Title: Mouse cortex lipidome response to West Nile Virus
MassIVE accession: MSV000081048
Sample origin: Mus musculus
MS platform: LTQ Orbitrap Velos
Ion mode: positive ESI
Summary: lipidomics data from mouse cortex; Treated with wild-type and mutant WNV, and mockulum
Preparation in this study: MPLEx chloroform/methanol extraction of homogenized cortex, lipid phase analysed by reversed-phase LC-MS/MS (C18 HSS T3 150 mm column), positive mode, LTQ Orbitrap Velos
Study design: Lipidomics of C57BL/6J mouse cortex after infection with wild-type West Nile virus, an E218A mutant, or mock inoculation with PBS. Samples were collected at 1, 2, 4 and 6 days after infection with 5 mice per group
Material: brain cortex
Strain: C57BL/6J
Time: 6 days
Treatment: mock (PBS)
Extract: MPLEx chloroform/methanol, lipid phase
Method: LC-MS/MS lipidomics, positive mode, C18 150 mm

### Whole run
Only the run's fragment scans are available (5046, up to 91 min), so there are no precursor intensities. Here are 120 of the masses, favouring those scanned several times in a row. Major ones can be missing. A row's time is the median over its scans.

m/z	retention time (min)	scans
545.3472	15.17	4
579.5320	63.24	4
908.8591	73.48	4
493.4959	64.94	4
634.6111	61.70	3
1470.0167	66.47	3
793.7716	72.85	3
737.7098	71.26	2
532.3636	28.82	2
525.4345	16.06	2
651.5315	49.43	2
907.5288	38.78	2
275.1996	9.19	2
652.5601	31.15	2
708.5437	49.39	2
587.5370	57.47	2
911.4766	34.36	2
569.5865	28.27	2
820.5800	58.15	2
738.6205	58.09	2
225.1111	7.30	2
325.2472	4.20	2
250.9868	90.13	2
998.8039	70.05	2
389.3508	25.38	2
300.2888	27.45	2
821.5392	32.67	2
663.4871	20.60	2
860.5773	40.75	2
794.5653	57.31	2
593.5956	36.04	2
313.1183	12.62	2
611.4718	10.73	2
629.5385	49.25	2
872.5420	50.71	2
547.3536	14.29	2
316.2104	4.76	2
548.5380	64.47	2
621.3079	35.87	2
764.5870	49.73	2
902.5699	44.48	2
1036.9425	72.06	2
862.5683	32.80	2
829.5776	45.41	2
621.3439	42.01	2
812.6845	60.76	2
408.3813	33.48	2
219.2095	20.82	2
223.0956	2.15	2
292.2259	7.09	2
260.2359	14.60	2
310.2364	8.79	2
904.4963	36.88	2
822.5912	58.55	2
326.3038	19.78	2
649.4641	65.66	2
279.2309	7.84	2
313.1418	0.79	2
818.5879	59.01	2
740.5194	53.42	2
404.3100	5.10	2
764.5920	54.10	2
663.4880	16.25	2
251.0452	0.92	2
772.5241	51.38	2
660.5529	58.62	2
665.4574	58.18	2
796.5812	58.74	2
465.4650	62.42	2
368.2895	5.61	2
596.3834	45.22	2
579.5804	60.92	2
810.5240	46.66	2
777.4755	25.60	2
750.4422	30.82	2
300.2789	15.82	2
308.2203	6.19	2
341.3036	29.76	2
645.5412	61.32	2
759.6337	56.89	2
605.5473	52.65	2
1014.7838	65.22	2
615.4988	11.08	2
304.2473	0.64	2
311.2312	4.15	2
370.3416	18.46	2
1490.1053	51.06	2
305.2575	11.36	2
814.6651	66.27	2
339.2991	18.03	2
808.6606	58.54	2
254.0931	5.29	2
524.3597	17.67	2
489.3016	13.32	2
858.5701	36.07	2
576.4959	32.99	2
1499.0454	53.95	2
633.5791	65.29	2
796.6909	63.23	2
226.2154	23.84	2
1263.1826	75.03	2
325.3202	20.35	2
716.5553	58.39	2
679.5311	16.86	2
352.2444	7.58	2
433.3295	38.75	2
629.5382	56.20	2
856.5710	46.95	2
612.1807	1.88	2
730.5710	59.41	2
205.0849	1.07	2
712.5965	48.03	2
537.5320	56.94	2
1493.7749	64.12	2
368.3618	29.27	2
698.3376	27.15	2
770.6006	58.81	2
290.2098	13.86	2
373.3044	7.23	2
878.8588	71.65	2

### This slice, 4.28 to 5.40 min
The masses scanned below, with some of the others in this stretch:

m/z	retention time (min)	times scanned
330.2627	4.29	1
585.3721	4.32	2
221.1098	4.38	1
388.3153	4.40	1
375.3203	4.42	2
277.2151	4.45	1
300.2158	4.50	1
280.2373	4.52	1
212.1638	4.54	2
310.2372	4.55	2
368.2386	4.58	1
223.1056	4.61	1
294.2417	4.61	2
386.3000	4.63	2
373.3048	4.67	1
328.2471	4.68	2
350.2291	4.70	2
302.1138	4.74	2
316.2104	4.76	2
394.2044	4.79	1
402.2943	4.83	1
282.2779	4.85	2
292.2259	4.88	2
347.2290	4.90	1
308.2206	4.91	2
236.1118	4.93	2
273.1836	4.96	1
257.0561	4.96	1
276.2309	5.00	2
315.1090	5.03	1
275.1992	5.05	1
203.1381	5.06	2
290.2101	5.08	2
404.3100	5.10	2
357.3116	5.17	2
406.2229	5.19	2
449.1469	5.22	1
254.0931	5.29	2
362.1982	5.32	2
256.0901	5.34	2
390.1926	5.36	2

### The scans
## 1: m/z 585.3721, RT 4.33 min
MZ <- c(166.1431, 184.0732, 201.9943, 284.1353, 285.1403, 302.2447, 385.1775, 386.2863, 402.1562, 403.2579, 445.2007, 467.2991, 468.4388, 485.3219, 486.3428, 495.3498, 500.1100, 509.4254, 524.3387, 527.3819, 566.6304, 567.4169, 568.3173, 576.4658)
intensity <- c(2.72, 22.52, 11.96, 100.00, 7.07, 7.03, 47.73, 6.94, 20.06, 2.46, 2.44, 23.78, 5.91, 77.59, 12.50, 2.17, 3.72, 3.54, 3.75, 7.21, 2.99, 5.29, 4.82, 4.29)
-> Ion formula probably C30H53N2O9+. This scan alone may not settle the call. Estimated probability 0.71.
Peak formulas, by exact mass:
  284.1353: C13H20N2O5+•
  467.2991: C26H43O7+
  485.3219: C25H45N2O7+
  486.3428: C26H48NO7+ (C4H5NO2 lost)

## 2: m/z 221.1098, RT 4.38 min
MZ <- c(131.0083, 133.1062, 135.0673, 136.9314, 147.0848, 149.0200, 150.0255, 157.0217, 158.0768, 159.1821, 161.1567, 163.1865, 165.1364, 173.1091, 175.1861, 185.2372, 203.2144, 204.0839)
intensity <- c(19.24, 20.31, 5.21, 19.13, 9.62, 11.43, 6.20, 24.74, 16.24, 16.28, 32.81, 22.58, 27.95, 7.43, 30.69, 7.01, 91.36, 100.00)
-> Ion formula probably C12H17N2S+. Much of the strong signal is not assigned to this ion.

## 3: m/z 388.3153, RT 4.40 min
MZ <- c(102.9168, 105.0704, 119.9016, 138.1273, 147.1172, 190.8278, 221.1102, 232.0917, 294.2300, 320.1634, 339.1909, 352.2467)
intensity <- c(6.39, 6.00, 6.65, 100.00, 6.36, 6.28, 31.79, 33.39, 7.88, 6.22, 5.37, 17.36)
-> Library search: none. Formula: undetermined. Fragments with one fitting formula: 147.1172 C11H15+, 138.1273 C9H16N+, 105.0704 C8H9+.

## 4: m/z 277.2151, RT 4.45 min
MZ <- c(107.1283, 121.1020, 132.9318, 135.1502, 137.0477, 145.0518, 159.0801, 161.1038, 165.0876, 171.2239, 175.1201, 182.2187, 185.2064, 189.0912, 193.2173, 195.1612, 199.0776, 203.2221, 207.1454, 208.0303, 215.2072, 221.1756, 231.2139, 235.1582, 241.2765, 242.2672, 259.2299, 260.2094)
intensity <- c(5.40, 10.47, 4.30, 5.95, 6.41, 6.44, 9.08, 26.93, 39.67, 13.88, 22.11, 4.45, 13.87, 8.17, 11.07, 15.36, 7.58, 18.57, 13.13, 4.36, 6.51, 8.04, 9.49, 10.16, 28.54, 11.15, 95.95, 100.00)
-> The ion is C18H29O2+. This scan alone may not settle the call. Much of the strong signal is not assigned to this ion.

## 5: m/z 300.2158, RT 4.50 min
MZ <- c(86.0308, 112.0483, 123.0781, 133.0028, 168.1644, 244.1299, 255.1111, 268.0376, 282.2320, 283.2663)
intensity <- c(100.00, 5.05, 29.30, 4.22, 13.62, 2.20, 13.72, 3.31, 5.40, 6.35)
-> Ion formula probably C16H30NO4+. This scan alone may not settle the call. Much of the strong signal is not assigned to this ion.

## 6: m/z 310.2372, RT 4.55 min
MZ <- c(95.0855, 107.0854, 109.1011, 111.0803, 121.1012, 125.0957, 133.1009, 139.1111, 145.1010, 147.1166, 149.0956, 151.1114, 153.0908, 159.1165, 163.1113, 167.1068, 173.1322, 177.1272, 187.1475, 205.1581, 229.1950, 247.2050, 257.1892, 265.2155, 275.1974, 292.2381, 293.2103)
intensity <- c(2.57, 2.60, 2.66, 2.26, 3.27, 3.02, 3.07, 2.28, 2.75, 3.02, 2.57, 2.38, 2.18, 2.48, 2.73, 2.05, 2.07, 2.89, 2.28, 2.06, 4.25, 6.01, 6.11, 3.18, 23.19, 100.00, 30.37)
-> Ion C18H32NO3+, likely [M+NH4]+ of C18H28O3; structure open. Much of the strong signal is not assigned to this ion.

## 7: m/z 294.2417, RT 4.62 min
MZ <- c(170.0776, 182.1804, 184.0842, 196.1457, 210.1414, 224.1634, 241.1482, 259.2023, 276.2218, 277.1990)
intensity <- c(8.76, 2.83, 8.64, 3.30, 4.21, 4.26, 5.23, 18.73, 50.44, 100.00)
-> The ion is C18H32NO2+. This scan alone may not settle the call. Much of the strong signal is not assigned to this ion.

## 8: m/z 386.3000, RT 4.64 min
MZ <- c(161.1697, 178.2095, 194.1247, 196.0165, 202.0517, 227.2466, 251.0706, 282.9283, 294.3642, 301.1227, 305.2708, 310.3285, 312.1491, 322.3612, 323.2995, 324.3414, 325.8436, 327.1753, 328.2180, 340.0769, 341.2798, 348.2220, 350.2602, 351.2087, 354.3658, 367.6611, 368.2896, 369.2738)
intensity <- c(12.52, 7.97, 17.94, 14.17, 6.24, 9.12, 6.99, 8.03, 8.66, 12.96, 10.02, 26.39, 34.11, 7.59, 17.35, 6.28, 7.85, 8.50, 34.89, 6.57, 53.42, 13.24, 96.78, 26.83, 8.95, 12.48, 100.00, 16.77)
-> Ion formula probably C20H40N3O4+. Much of the strong signal is not assigned to this ion.

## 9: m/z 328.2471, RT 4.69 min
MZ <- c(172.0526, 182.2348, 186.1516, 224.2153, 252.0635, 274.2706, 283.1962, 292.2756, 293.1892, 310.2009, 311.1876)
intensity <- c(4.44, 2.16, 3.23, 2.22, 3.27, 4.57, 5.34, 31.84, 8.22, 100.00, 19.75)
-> The ion is C18H34NO4+. This scan alone may not settle the call. Much of the strong signal is not assigned to this ion.

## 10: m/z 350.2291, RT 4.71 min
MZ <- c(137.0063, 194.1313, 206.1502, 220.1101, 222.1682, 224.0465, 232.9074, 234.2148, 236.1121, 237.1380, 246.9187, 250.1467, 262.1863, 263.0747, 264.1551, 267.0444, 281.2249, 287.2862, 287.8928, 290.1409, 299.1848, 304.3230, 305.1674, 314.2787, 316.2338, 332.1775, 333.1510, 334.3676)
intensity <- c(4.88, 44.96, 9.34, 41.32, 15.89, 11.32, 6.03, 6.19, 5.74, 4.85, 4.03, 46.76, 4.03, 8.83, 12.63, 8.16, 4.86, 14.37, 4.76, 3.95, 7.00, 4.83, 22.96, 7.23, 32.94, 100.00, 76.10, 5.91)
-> The ion is C18H33NNaO4+. Another ion of the same compound would help confirm this.

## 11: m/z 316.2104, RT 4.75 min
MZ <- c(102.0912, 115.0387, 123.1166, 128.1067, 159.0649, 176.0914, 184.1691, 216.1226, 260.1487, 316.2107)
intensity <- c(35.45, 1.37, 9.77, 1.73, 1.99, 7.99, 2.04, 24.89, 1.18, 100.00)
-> [M+H]+ of C16H29NO5; best candidate, uncertain: COC(=O)CCC(=O)OCCN1C(C)(C)CC(O)CC1(C)C. Estimated probability 0.62.
Peak formulas, by exact mass:
  102.0912: C5H12NO+
  123.1166: C9H15+
  128.1067: C7H14NO+
  159.0649: C7H11O4+
  176.0914: C7H14NO4+
  184.1691: C11H22NO+
  216.1226: C10H18NO4+
  316.2107: C16H30NO5+ (precursor)
Chance of each structure for C16H29NO5 [M+H]+:
  COC(=O)CCC(=O)OCCN1C(C)(C)CC(O)CC1(C)C: 0.62
  C=C(CC(=O)OC)OOCCN1C(C)(C)CC(O)CC1(C)C: 0.07
  COC(=O)CCC(=O)OCCN1C(C)(C)CCC(O)C1(C)C: 0.05
  not listed: 0.26

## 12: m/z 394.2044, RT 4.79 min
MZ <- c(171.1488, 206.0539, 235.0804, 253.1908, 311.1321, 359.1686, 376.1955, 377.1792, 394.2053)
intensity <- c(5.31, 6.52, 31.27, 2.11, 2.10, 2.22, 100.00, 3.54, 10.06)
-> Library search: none. Tentative formulas, best first: C16H29N5NaO5+, score 0.58. The first would be C16H29N5O5 as [M+Na]+. If C16H29N5NaO5+: assigned product ions: 376.1955 C16H27N5NaO4+, 235.0804 C8H12N4NaO3+, 206.0539 C7H9N3NaO3+, 171.1488 C9H19N2O+. Neutral losses: H2O to 376.1955.

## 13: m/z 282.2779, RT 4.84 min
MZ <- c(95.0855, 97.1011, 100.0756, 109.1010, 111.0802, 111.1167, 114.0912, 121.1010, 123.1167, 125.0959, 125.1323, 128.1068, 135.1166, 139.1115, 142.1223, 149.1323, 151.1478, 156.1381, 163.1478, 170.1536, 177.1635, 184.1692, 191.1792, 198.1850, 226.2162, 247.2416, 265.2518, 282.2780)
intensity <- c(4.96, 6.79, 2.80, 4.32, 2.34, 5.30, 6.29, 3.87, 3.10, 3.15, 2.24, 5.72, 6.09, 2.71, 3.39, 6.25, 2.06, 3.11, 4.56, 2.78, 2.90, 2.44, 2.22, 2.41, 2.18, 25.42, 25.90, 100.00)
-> A weak lead: FA 18:1 amide, C18H35NO, [M+H]+. Estimated probability 0.50.
Peak formulas, by exact mass:
  95.0855: C7H11+
  97.1011: C7H13+
  100.0756: C5H10NO+
  109.1010: C8H13+
  111.0802: C7H11O+
  111.1167: C8H15+
  114.0912: C6H12NO+
  121.1010: C9H13+
  123.1167: C9H15+
  125.0959: C8H13O+
  125.1323: C9H17+
  128.1068: C7H14NO+
  135.1166: C10H15+
  139.1115: C9H15O+
  142.1223: C8H16NO+
  149.1323: C11H17+
  151.1478: C11H19+
  156.1381: C9H18NO+
  170.1536: C10H20NO+
  184.1692: C11H22NO+ (C7H14 lost)
  198.1850: C12H24NO+ (C6H12 lost)
  226.2162: C14H28NO+ (C4H8 lost)
  247.2416: C18H31+ (H2O + NH3 lost)
  265.2518: C18H33O+ (NH3 lost)
  282.2780: C18H36NO+ (precursor)

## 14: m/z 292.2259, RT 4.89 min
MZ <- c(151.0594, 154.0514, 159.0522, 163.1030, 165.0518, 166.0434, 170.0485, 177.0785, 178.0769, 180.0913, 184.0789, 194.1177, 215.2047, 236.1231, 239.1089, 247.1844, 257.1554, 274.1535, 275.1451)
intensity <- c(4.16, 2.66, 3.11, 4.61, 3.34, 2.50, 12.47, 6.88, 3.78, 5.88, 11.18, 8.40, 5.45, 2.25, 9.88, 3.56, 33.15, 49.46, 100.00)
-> Ion formula probably C18H30NO2+. Much of the strong signal is not assigned to this ion.

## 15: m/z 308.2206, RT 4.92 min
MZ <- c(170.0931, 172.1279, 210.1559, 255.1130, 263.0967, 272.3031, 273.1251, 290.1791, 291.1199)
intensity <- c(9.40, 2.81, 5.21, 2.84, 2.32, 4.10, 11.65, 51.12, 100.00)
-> Ion formula probably C18H30NO3+. Much of the strong signal is not assigned to this ion.

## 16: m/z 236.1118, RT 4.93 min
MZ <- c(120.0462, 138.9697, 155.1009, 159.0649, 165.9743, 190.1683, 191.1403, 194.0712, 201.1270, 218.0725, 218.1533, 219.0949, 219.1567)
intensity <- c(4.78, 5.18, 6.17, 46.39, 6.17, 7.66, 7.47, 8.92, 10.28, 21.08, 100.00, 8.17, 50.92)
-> Ion formula probably C9H18NO6+. This scan alone may not settle the call.

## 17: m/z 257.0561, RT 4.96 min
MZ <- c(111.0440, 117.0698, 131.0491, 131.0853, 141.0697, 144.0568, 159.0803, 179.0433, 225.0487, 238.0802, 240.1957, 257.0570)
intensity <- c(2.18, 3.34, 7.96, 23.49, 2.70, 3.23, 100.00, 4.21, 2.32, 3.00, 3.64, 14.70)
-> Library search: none. Tentative formulas, best first: C11H14O5P+, score 0.70. The first would be C11H13O5P as [M+H]+. If C11H14O5P+: assigned ions: 159.0803 C11H11O+, 131.0853 C10H11+, 131.0491 C9H7O+. Neutral losses: H3PO4 to 159.0803.

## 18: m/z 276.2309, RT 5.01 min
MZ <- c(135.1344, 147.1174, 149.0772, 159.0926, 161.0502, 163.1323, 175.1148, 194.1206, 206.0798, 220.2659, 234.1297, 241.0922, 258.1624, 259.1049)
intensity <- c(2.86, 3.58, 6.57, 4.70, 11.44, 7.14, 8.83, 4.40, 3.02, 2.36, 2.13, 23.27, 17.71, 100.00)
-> The ion is C18H30NO+. This scan alone may not settle the call. Much of the strong signal is not assigned to this ion.

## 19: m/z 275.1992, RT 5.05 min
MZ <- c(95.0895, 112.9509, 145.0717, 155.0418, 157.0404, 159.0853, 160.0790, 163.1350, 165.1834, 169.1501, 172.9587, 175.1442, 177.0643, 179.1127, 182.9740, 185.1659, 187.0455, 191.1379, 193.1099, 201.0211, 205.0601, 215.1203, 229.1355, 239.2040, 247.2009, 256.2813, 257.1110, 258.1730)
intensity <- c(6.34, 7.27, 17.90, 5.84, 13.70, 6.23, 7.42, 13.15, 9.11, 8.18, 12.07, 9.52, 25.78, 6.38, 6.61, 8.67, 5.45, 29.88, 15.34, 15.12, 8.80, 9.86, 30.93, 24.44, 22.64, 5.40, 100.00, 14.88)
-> Ion formula probably C18H27O2+. Another ion of the same compound would help confirm this. Much of the strong signal is not assigned to this ion.

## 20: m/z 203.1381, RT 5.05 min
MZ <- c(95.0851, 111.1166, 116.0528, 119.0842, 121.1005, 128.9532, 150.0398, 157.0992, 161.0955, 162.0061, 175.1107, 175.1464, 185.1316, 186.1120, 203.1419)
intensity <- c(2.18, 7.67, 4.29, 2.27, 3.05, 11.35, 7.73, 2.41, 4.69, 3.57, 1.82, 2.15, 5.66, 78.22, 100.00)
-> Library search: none. Tentative formulas, best first: C9H19N2O3+, score 0.92. If C9H19N2O3+: assigned ions: 186.1120 C9H16NO3+, 111.1166 C8H15+. Neutral losses: NH3 to 186.1120.

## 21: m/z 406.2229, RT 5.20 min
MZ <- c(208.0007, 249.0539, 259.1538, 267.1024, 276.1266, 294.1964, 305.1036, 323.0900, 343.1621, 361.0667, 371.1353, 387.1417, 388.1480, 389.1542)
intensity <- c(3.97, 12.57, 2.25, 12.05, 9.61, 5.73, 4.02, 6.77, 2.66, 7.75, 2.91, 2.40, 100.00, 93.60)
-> The ion is C22H33ClN3O2+. This scan alone may not settle the call. Much of the strong signal is not assigned to this ion.

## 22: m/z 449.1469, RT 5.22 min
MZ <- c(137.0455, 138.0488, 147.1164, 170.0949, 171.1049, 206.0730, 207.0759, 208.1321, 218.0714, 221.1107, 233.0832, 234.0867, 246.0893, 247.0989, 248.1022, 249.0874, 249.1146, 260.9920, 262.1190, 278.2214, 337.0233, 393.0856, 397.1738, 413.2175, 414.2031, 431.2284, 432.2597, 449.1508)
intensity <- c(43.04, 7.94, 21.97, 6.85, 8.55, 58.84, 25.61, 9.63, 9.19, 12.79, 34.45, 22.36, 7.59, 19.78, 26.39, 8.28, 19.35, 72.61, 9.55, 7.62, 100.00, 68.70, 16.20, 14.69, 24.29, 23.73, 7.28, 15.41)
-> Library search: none. Tentative formulas, best first: C20H25N4O6S+, score 0.47; C23H22ClN6O2+, score 0.17. Neutral losses: C4H8 to 393.0856. Fragments with one fitting formula: 147.1164 C11H15+, 137.0455 C5H5N4O+.

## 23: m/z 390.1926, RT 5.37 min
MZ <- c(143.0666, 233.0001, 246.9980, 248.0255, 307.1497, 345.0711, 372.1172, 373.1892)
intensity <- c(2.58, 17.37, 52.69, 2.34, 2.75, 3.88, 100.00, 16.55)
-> The ion is C21H29ClN3O2+. This scan alone may not settle the call. Much of the strong signal is not assigned to this ion.

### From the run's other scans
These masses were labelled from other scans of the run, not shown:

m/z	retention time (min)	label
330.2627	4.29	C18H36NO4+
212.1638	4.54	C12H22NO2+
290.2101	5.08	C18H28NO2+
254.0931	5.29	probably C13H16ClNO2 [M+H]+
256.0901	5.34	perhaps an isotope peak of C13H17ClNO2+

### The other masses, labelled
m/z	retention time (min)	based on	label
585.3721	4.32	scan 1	tentatively C30H53N2O9+
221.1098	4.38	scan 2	tentatively C12H17N2S+ (the spectrum may be mixed)
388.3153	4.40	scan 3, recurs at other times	unlabelled (perhaps background, or a peak's tail)
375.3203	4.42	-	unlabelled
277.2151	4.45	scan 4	probably C18H29O2+ (the spectrum may be mixed)
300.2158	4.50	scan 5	tentatively C16H30NO4+ (the spectrum may be mixed)
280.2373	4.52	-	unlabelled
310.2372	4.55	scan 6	probably C18H28O3 [M+NH4]+ (the spectrum may be mixed)
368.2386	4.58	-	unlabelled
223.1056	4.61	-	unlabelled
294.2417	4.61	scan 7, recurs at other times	probably C18H32NO2+ (the spectrum may be mixed) (perhaps background, or a peak's tail)
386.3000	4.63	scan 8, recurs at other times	tentatively C20H40N3O4+ (the spectrum may be mixed) (perhaps background, or a peak's tail)
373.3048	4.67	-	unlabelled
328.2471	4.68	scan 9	probably C18H34NO4+ (the spectrum may be mixed)
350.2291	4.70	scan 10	probably C18H33NNaO4+
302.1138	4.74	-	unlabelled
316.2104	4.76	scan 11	tentatively COC(=O)CCC(=O)OCCN1C(C)(C)CC(O)CC1(C)C, C16H29NO5 [M+H]+, usually a lab contaminant
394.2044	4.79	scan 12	unlabelled
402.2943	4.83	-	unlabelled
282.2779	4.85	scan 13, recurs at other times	tentatively FA 18:1 amide, C18H35NO [M+H]+, usually a lab contaminant (perhaps background, or a peak's tail)
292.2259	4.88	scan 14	tentatively C18H30NO2+ (the spectrum may be mixed)
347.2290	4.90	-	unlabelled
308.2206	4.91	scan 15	tentatively C18H30NO3+ (the spectrum may be mixed)
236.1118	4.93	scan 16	tentatively C9H18NO6+
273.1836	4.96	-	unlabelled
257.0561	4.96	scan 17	unlabelled
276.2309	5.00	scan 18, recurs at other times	probably C18H30NO+ (the spectrum may be mixed) (perhaps background, or a peak's tail)
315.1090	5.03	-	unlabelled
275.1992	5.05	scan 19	tentatively C18H27O2+ (the spectrum may be mixed)
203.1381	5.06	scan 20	unlabelled
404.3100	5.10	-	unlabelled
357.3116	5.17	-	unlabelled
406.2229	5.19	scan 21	probably C22H33ClN3O2+ (the spectrum may be mixed)
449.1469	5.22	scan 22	unlabelled
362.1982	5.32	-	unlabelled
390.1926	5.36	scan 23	probably C21H29ClN3O2+ (the spectrum may be mixed)